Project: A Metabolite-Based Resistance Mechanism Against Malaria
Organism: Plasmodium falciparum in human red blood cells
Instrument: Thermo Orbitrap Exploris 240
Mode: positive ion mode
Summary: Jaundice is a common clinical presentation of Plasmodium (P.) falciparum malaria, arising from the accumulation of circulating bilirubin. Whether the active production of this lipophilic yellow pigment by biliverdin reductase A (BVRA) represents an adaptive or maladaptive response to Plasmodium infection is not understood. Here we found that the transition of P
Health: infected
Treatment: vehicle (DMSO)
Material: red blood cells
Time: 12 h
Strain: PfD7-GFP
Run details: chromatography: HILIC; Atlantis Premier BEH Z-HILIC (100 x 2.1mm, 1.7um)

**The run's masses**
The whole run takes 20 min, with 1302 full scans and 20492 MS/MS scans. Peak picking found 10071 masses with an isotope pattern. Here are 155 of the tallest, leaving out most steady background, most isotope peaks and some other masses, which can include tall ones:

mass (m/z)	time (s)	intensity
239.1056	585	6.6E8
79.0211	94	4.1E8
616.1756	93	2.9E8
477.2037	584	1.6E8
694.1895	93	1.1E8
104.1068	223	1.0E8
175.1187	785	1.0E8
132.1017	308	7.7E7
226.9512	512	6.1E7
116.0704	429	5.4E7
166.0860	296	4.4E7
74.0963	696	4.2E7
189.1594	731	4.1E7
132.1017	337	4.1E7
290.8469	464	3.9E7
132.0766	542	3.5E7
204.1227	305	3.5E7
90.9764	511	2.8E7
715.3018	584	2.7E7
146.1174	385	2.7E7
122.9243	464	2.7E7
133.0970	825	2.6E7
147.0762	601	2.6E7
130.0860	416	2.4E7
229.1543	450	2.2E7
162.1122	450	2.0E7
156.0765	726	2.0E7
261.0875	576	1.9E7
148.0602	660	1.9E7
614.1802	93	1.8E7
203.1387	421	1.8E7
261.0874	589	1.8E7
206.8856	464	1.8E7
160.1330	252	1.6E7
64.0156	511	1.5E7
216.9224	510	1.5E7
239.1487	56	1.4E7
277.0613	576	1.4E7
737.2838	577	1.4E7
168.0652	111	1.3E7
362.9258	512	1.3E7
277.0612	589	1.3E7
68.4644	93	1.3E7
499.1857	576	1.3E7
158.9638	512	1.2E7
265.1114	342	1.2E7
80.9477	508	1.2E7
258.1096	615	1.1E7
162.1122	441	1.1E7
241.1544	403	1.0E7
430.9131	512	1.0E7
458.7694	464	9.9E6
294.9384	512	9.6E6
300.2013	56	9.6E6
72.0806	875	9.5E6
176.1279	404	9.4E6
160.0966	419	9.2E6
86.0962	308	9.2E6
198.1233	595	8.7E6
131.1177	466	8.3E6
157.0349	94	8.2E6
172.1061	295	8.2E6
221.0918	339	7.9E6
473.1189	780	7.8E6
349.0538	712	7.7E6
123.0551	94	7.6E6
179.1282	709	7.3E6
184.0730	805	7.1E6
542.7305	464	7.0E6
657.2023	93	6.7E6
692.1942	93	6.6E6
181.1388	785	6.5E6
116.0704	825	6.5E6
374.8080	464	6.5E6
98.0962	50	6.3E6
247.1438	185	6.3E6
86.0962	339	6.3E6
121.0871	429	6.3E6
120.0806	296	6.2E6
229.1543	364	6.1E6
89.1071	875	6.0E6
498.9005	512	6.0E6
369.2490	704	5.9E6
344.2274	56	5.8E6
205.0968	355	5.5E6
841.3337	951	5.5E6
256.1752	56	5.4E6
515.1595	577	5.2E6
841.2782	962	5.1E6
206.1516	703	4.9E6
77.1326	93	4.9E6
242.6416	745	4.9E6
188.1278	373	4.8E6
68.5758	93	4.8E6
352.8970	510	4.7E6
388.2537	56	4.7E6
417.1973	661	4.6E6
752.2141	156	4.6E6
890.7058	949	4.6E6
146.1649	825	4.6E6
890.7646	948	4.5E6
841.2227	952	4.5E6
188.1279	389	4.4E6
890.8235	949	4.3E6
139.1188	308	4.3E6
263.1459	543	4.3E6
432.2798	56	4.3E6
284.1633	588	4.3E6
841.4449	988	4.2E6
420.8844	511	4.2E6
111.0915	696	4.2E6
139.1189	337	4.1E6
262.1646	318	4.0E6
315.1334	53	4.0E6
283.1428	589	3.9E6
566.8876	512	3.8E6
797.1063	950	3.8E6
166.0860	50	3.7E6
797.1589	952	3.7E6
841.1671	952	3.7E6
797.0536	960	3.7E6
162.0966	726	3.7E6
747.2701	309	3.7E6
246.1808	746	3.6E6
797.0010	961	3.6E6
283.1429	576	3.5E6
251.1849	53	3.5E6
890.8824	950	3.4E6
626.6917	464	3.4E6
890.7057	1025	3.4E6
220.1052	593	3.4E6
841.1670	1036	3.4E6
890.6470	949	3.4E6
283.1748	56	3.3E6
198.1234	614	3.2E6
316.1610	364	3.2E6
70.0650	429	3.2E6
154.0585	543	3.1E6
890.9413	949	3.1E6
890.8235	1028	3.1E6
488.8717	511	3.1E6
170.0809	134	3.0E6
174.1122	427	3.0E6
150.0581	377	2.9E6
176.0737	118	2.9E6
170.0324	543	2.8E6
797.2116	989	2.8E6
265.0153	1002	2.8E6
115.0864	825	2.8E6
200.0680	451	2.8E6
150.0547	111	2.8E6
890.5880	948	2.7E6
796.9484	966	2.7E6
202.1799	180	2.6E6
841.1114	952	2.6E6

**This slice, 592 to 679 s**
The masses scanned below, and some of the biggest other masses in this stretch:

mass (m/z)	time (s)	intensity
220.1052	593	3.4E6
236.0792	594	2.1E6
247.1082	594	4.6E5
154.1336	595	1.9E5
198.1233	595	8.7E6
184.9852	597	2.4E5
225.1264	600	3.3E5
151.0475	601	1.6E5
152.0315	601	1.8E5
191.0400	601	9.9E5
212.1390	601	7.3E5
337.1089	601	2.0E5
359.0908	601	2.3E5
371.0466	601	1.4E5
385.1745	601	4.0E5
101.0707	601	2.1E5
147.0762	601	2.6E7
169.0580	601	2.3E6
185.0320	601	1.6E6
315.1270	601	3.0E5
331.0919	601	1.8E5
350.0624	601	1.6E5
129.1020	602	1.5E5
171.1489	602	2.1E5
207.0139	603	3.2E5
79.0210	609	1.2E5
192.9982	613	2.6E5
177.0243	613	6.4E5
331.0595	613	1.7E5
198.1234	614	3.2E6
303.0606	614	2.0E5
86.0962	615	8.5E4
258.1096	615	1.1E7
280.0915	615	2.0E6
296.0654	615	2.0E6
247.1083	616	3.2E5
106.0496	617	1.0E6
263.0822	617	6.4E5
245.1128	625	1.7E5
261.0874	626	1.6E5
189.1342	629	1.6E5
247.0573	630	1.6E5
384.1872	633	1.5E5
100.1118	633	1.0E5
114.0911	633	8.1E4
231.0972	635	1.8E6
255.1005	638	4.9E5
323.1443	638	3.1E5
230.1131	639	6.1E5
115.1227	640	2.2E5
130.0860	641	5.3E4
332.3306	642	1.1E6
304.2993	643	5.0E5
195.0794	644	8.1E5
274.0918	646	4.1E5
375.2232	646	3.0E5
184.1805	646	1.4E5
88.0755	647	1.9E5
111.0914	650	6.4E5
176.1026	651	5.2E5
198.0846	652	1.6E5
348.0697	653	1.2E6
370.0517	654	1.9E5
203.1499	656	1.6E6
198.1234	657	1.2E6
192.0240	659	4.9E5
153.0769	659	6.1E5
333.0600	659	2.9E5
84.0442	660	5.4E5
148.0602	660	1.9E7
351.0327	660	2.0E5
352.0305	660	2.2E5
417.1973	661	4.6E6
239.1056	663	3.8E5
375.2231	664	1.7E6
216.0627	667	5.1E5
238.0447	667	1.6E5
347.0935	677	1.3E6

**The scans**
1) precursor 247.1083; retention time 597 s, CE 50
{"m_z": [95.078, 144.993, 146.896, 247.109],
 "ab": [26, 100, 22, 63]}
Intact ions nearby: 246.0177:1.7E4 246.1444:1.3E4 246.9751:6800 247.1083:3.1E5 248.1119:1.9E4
Composition C8H20N2NaO3S+; not identified further. This ion alone may not settle the call. Confidence 0.98.
Peaks: 144.993: C3H6NaO3S+ | 247.109: C8H20N2NaO3S+ precursor

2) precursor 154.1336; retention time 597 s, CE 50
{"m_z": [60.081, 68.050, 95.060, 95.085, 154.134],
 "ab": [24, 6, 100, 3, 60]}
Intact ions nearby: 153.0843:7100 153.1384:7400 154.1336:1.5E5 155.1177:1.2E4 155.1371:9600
Composition C8H16N3+; not identified further. Possibly formed in the source. Confidence 1.00.
Peaks: 60.081: C3H10N+ loss of C5H6N2 | 68.050: C4H6N+ loss of C4H10N2 | 95.060: C5H7N2+ loss of C3H9N | 154.134: C8H16N3+ precursor

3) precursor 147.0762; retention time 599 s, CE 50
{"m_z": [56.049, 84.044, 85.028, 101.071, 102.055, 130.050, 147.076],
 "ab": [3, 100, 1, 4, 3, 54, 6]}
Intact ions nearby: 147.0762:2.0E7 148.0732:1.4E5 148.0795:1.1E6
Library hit: Glutamine; C5H10N2O3; [M+H]+; N=C(O)CCC(N)C(=O)O.
Peaks: 56.049: C3H6N+ loss of C2H5NO3 | 84.044: C4H6NO+ loss of CH5NO2 | 85.028: C4H5O2+ loss of CH6N2O | 101.071: C4H9N2O+ loss of CH2O2 | 102.055: C4H8NO2+ loss of CH3NO | 130.050: C5H8NO3+ loss of NH3 | 147.076: C5H11N2O3+ precursor

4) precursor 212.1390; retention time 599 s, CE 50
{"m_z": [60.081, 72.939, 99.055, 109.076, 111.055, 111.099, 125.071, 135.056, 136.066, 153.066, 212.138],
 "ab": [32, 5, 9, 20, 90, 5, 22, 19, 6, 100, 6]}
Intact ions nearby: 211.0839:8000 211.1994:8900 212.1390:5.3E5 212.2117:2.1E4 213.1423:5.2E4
Composition C10H18N3O2+; not identified further. Confidence 1.00.
Peaks: 60.081: C3H10N+ | 99.055: C4H7N2O+ | 109.076: C6H9N2+ | 111.055: C5H7N2O+ | 125.071: C6H9N2O+ loss of C4H9NO | 135.056: C7H7N2O+ | 153.066: C7H9N2O2+ loss of C3H9N | 212.138: C10H18N3O2+ precursor

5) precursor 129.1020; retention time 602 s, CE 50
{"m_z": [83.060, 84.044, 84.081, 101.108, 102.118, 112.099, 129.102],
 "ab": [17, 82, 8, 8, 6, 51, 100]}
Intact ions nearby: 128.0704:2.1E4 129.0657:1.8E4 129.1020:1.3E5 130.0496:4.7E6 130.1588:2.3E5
Composition C6H13N2O+; not identified further. Confidence 0.99.
Peaks: 83.060: C4H7N2+ loss of C2H6O | 84.044: C4H6NO+ loss of C2H7N | 84.081: C5H10N+ loss of CH3NO | 101.108: C5H13N2+ loss of CO | 129.102: C6H13N2O+ precursor

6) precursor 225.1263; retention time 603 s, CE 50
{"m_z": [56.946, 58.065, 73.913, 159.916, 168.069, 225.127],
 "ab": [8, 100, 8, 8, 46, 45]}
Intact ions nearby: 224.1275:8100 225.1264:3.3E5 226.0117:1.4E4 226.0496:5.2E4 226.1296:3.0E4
Composition C8H21N2O3S+; not identified further. Confidence 0.98.
Peaks: 58.065: C3H8N+ | 168.069: C5H14NO3S+ loss of C3H7N | 225.127: C8H21N2O3S+ precursor

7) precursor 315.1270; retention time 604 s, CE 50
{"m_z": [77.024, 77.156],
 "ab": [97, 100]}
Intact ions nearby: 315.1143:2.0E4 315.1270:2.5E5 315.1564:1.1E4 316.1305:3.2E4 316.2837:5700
Composition C10H20N4NaO6+; not identified further. This ion alone may not settle the call. Some main peaks are unassigned, so the spectrum may be mixed.

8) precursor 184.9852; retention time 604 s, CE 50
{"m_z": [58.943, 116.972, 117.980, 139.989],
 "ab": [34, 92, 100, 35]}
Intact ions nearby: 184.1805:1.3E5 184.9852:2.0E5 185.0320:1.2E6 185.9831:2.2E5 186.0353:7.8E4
Likely inorganic or metal-containing ion. Confidence 0.65. The spectrum may be mixed.

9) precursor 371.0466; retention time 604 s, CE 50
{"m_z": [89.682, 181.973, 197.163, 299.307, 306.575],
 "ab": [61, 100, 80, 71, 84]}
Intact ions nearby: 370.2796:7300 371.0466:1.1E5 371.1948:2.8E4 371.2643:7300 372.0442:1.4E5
Likely inorganic or metal-containing ion. This scan alone may not settle the call. Confidence 0.78.

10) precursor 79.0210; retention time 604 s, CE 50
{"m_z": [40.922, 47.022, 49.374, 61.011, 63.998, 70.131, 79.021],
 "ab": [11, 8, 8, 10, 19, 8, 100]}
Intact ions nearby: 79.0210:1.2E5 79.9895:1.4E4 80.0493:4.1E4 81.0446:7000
Tentatively Dimethyl sulfoxide, C[S+](C)[O-] or a related isomer (C2H6OS, [M+H]+).

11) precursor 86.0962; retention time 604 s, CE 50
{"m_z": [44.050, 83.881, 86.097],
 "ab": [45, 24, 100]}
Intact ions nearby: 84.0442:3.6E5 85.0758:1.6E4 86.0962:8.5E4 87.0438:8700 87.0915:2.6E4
C5H12N+; most likely C5H11N as [M+H]+. No structure assigned. This scan alone may not settle the call. Confidence 0.82.
Peaks: 44.050: C2H6N+ loss of C3H6 | 86.097: C5H12N+ precursor
Possible structures (probability): Piperidine, C1CCNCC1 as [M+H]+: 0.28 | 4-aminopentan-2-ol, CC(N)CC(C)O as [M+H-H2O]+: 0.05 | 3-methylbutan-1-imine, CC(C)CC=N as [M+H]+: 0.03 | other: 0.64

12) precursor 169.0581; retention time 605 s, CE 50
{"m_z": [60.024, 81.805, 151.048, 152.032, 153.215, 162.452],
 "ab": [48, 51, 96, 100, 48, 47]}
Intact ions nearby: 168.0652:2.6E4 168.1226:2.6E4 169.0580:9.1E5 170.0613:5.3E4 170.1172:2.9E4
Appears at about the same time as scan 3, and the two masses fit one molecule, C5H10N2O3, as [M+H]+ there and [M+Na]+ here. [M+Na]+ of C5H10N2O3, probably Glutamine, NC(=O)CCC(N)C(=O)O. This scan alone may not settle the call. Confidence 0.74.
Peaks: 151.048: C5H8N2NaO2+ loss of H2O | 152.032: C5H7NNaO3+ loss of NH3
Possible structures for C5H10N2O3 [M+Na]+ (probability): Glutamine, NC(=O)CCC(N)C(=O)O: 0.74 | other: 0.26

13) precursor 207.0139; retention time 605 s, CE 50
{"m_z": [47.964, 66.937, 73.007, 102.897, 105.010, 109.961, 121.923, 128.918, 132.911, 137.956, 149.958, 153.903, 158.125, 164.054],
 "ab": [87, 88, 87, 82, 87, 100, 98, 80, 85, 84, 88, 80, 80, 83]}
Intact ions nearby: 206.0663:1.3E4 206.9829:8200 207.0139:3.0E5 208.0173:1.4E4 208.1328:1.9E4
Best ion formula, uncertain: C5H9KN2NaO3+. This ion alone may not settle the call. Some main peaks are unassigned, so the spectrum may be mixed.

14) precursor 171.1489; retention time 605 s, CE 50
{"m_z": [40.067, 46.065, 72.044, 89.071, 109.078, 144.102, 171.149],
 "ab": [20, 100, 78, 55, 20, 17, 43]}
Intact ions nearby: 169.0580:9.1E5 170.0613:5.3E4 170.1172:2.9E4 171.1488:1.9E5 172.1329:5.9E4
[M+H]+ of C9H18N2O, probably 3-Cyclohexyl-1,1-dimethylurea, CN(C)C(=O)NC1CCCCC1. Confidence 0.88. Likely class: Organic carbonic acids and derivatives.
Peaks: 46.065: C2H8N+ | 72.044: C3H6NO+ loss of C6H13N | 89.071: C3H9N2O+ loss of C6H10 | 171.149: C9H19N2O+ precursor
Possible structures for C9H18N2O [M+H]+ (probability): 3-Cyclohexyl-1,1-dimethylurea, CN(C)C(=O)NC1CCCCC1: 0.88 | other: 0.12

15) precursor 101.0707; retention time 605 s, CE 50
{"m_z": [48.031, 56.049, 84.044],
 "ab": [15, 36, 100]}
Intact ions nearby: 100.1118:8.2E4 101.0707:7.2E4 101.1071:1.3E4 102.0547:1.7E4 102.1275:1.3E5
Composition C4H9N2O+; not identified further. Confidence 0.99.
Peaks: 56.049: C3H6N+ loss of CH3NO | 84.044: C4H6NO+ loss of NH3

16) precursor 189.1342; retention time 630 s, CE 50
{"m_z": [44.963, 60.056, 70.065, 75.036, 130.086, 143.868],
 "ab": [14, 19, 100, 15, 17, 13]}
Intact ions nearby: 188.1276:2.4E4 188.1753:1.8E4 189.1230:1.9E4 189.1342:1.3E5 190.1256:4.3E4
C7H17N4O2+; most likely C7H16N4O2 as [M+H]+. No structure assigned. Confidence 0.97.
Peaks: 70.065: C4H8N+ | 130.086: C6H12NO2+ loss of CH5N3
Possible structures for C7H16N4O2 [M+H]+ (probability): Arginine methyl ester, COC(=O)C(N)CCCN=C(N)N: 0.22 | other: 0.78

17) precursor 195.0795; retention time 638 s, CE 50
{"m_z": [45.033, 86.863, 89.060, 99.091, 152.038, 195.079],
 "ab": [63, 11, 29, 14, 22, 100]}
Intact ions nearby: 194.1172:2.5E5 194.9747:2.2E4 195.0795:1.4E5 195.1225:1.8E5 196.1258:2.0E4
Composition C6H15N2O3S+; not identified further. Possibly formed in the source. Confidence 0.99.
Peaks: 45.033: C2H5O+ | 89.060: C4H9O2+ | 99.091: C5H11N2+ loss of CH4O3S | 152.038: C4H10NO3S+ loss of C2H5N | 195.079: C6H15N2O3S+ precursor

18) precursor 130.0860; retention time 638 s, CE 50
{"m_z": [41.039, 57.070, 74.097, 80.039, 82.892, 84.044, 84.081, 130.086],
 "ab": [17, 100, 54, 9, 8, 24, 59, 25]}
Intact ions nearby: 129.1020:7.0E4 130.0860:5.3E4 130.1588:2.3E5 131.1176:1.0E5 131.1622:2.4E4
C6H12NO2+; most likely C6H11NO2 as [M+H]+. No structure assigned. Confidence 0.90.
Peaks: 41.039: C3H5+ loss of C3H7NO2 | 57.070: C4H9+ loss of C2H3NO2 | 74.097: C4H12N+ loss of C2O2 | 84.044: C4H6NO+ loss of C2H6O | 84.081: C5H10N+ loss of CH2O2 | 130.086: C6H12NO2+ precursor
Possible structures for C6H11NO2 [M+H]+ (probability): Pipecolic acid, O=C(O)C1CCCCN1: 0.36 | N-(2-methylpropyl)-2-oxoacetamide, CC(C)CNC(=O)C=O: 0.04 | other: 0.60

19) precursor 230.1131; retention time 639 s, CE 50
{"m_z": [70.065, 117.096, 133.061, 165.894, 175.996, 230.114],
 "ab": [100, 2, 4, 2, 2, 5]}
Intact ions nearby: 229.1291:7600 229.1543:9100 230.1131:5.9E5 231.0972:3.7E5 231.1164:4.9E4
Composition C9H16N3O4+; not identified further. Confidence 0.97.
Peaks: 70.065: C4H8N+ | 230.114: C9H16N3O4+ precursor
Possible structures for C9H15N3O4 [M+H]+ (probability): Pro-Gly-Gly, O=C(O)CNC(=O)CNC(=O)C1CCCN1: 0.41 | other: 0.59

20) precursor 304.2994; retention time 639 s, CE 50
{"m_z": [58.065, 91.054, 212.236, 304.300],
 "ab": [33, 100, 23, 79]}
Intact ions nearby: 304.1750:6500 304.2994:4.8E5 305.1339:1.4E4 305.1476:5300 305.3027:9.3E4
Benzododecinium, CCCCCCCCCCCC[N+](C)(C)Cc1ccccc1 or a close isomer (C21H38N, [M]+). Confidence 0.97.
Peaks: 58.065: C3H8N+ | 91.054: C7H7+ | 212.236: C14H30N+ loss of C7H8 | 304.300: C21H38N+ precursor

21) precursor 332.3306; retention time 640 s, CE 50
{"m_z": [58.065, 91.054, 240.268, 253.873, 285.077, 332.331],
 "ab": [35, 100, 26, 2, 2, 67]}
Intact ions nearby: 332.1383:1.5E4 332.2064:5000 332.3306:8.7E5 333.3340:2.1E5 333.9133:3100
Composition C23H42N+; not identified further. Confidence 1.00. Likely class: Benzene and substituted derivatives.
Peaks: 58.065: C3H8N+ | 91.054: C7H7+ | 240.268: C16H34N+ loss of C7H8 | 332.331: C23H42N+ precursor

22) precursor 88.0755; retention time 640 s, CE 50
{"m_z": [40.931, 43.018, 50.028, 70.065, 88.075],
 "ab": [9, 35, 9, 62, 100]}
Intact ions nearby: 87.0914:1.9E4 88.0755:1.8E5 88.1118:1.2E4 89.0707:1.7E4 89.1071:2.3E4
Composition C4H10NO+; not identified further. Possibly formed in the source. Confidence 1.00.
Peaks: 43.018: C2H3O+ loss of C2H7N | 70.065: C4H8N+ loss of H2O | 88.075: C4H10NO+ precursor

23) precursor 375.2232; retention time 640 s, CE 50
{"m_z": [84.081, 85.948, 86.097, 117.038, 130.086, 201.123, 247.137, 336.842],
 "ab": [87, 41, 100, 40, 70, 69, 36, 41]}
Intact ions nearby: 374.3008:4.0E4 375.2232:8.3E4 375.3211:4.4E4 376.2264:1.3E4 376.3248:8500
C16H31N4O6+; most likely C16H30N4O6 as [M+H]+. No structure assigned. Confidence 0.95. Likely class: Polypeptides.
Peaks: 84.081: C5H10N+ | 86.097: C5H12N+ | 130.086: C6H12NO2+ | 201.123: C9H17N2O3+

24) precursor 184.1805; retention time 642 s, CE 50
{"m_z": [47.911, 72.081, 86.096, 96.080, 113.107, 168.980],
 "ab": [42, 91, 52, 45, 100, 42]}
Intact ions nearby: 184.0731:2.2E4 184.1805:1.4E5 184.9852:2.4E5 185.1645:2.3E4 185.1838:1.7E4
Composition C10H22N3+; not identified further. Confidence 1.00.
Peaks: 72.081: C4H10N+ | 86.096: C5H12N+ loss of C5H10N2 | 96.080: C6H10N+ loss of C4H12N2 | 113.107: C6H13N2+ loss of C4H9N

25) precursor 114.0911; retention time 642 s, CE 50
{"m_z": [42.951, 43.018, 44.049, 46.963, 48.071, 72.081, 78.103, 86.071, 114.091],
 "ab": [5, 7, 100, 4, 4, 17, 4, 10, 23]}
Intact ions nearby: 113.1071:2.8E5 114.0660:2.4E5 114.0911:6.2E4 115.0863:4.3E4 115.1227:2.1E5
Composition C6H12NO+; not identified further. Confidence 0.97.
Peaks: 43.018: C2H3O+ loss of C4H9N | 44.049: C2H6N+ loss of C4H6O | 72.081: C4H10N+ loss of C2H2O | 114.091: C6H12NO+ precursor

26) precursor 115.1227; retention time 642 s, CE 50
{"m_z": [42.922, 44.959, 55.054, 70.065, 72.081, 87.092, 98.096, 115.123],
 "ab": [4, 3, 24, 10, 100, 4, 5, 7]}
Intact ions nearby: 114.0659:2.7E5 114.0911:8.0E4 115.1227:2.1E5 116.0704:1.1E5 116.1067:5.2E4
C6H15N2+; most likely C6H14N2 as [M+H]+. No structure assigned. Confidence 0.74.
Peaks: 55.054: C4H7+ loss of C2H8N2 | 70.065: C4H8N+ loss of C2H7N | 72.081: C4H10N+ loss of C2H5N | 87.092: C4H11N2+ loss of C2H4 | 98.096: C6H12N+ loss of NH3 | 115.123: C6H15N2+ precursor
Possible structures for C6H14N2 [M+H]+ (probability): 2,4,5-trimethylimidazolidine, CC1NC(C)C(C)N1: 0.05 | 2-methyl-1,3-diazepane, CC1NCCCCN1: 0.04 | N'-ethenylbutane-1,4-diamine, C=CNCCCCN: 0.04 | 2-(aziridin-1-yl)-2-methylpropan-1-amine, CC(C)(CN)N1CC1: 0.03 | other: 0.84

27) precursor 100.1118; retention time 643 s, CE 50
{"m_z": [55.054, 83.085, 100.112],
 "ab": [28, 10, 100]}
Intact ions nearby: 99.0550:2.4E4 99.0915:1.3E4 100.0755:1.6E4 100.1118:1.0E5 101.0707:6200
Composition C6H14N+; not identified further. Confidence 1.00.
Peaks: 55.054: C4H7+ loss of C2H7N | 83.085: C6H11+ loss of NH3 | 100.112: C6H14N+ precursor

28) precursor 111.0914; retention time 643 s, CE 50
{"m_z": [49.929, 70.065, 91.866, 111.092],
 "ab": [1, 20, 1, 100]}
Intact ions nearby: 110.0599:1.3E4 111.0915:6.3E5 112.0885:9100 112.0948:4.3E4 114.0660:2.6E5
Composition C6H11N2+; not identified further. Confidence 0.99.
Peaks: 70.065: C4H8N+ loss of C2H3N | 111.092: C6H11N2+ precursor

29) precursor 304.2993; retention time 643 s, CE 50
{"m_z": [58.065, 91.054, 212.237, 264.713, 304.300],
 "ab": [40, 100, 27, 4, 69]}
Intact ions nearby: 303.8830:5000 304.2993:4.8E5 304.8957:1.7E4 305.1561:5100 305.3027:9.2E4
Benzododecinium, CCCCCCCCCCCC[N+](C)(C)Cc1ccccc1 or a close isomer (C21H38N, [M]+). Confidence 0.97.
Peaks: 58.065: C3H8N+ | 91.054: C7H7+ | 212.237: C14H30N+ loss of C7H8 | 304.300: C21H38N+ precursor

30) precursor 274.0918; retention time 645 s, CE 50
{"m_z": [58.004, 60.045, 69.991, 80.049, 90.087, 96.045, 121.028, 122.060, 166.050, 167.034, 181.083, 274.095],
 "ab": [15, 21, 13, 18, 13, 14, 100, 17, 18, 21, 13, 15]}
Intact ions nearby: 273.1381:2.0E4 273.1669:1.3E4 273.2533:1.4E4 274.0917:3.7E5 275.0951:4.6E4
Composition C11H16NO7+; not identified further. Confidence 1.00.
Peaks: 60.045: C2H6NO+ | 80.049: C5H6N+ | 96.045: C5H6NO+ | 121.028: C7H5O2+ | 122.060: C7H8NO+ | 166.050: C8H8NO3+ | 167.034: C8H7O4+ | 274.095: C11H16NO7+ precursor

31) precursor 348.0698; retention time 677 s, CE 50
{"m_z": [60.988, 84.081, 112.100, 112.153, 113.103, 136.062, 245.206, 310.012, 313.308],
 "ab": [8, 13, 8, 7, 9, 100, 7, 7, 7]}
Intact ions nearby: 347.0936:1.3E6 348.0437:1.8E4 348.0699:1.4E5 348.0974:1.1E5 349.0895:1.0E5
C10H15N5O7P+; most likely C10H14N5O7P as [M+H]+. No structure assigned. Confidence 0.74. The spectrum may be mixed.
Peaks: 84.081: C5H10N+ | 136.062: C5H6N5+

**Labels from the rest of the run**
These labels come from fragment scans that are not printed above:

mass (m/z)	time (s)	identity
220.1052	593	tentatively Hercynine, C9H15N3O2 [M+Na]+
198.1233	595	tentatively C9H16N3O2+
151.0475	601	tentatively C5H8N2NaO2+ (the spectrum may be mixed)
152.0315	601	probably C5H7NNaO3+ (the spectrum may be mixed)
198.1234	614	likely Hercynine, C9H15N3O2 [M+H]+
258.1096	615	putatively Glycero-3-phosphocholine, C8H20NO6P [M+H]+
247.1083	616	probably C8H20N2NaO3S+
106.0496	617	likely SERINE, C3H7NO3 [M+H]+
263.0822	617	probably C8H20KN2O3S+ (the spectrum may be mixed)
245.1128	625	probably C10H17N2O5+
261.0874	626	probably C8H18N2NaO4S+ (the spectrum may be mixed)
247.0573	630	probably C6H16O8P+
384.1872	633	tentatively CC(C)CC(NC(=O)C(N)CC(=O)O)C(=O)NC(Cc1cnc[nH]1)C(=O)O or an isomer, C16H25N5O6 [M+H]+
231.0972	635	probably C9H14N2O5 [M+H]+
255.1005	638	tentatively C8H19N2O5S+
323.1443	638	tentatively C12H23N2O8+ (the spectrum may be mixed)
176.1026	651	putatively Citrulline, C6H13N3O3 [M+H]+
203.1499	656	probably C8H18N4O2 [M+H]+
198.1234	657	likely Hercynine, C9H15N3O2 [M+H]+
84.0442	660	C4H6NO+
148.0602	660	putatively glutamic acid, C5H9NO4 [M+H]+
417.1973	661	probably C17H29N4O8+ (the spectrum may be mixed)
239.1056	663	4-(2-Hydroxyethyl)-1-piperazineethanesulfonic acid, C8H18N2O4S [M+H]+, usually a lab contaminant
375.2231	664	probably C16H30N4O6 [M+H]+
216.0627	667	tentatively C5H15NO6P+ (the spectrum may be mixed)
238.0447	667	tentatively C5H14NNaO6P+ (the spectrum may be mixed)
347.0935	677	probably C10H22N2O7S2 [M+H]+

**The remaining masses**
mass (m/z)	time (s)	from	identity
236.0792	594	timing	probably [M+K]+ of the molecule that gives 220.1052 (tentatively Hercynine)
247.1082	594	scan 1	probably C8H20N2NaO3S+
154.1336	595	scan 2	C8H16N3+
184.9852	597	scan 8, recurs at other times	probably an inorganic or metal-containing ion (perhaps background, or a peak's tail)
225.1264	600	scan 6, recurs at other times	C8H21N2O3S+ (perhaps background, or a peak's tail)
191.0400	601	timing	probably [M+2Na-H]+ of the molecule that gives 147.0762 (putatively Glutamine)
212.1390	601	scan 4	C10H18N3O2+
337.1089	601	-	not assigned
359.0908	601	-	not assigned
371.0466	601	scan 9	probably an inorganic or metal-containing ion
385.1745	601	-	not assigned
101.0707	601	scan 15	C4H9N2O+
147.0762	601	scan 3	putatively Glutamine, C5H10N2O3 [M+H]+
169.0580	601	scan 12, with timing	probably [M+Na]+ of the molecule that gives 147.0762 (putatively Glutamine)
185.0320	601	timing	probably [M+K]+ of the molecule that gives 147.0762 (putatively Glutamine)
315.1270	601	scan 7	probably C10H20N4NaO6+ (the spectrum may be mixed)
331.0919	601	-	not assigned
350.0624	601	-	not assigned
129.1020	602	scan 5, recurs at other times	C6H13N2O+ (perhaps background, or a peak's tail)
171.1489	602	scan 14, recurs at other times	likely 3-Cyclohexyl-1,1-dimethylurea, C9H18N2O [M+H]+ (perhaps background, or a peak's tail)
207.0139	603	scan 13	tentatively C5H9KN2NaO3+ (the spectrum may be mixed)
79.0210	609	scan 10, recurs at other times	tentatively Dimethyl sulfoxide or an isomer, C2H6OS [M+H]+, usually a lab contaminant (perhaps background, or a peak's tail)
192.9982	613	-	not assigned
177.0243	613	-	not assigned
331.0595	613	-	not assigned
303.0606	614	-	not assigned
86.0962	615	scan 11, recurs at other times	probably C5H11N [M+H]+ (perhaps background, or a peak's tail)
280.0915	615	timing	probably [M+Na]+ of the molecule that gives 258.1096 (putatively Glycero-3-phosphocholine)
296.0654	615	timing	probably [M+K]+ of the molecule that gives 258.1096 (putatively Glycero-3-phosphocholine)
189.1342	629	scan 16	probably C7H16N4O2 [M+H]+
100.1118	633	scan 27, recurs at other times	C6H14N+ (perhaps background, or a peak's tail)
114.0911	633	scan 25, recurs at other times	C6H12NO+ (perhaps background, or a peak's tail)
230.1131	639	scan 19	C9H16N3O4+
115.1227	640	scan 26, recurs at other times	probably C6H14N2 [M+H]+ (perhaps background, or a peak's tail)
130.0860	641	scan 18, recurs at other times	probably C6H11NO2 [M+H]+ (perhaps background, or a peak's tail)
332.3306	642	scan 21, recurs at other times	C23H42N+ (perhaps background, or a peak's tail)
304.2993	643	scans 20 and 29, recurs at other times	Benzododecinium or an isomer, C21H38N [M]+, usually a lab contaminant (perhaps background, or a peak's tail)
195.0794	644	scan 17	C6H15N2O3S+
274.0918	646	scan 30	C11H16NO7+
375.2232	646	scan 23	probably C16H30N4O6 [M+H]+
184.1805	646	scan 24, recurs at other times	C10H22N3+ (perhaps background, or a peak's tail)
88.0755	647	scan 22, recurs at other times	C4H10NO+ (perhaps background, or a peak's tail)
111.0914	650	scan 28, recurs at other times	C6H11N2+ (perhaps background, or a peak's tail)
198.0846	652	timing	probably [M+Na]+ of the molecule that gives 176.1026 (putatively Citrulline)
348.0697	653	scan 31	probably C10H14N5O7P [M+H]+ (the spectrum may be mixed)
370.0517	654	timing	probably [M+Na]+ of the molecule that gives 348.0697 (C10H14N5O7P)
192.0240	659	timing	probably [M+2Na-H]+ of the molecule that gives 148.0602 (putatively glutamic acid)
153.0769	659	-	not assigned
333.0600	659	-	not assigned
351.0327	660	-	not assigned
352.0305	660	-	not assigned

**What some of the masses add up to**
- At 593 s, 2 masses probably come from one molecule, tentatively Hercynine (C9H15N3O2): 220.1052 [M+Na]+ and 236.0792 [M+K]+.
- At 601 s, 4 masses probably come from one molecule, putatively Glutamine (C5H10N2O3): 147.0762 [M+H]+, 169.0580 [M+Na]+, 185.0320 [M+K]+ and 191.0400 [M+2Na-H]+.
- At 615 s, 3 masses probably come from one molecule, putatively Glycero-3-phosphocholine (C8H20NO6P): 258.1096 [M+H]+, 280.0915 [M+Na]+ and 296.0654 [M+K]+.
- At 651 s, 2 masses probably come from one molecule, putatively Citrulline (C6H13N3O3): 176.1026 [M+H]+ and 198.0846 [M+Na]+.
- At 653 s, 2 masses probably come from one molecule, C10H14N5O7P: 348.0697 [M+H]+ and 370.0517 [M+Na]+.
- At 660 s, 2 masses probably come from one molecule, putatively glutamic acid (C5H9NO4): 148.0602 [M+H]+ and 192.0240 [M+2Na-H]+.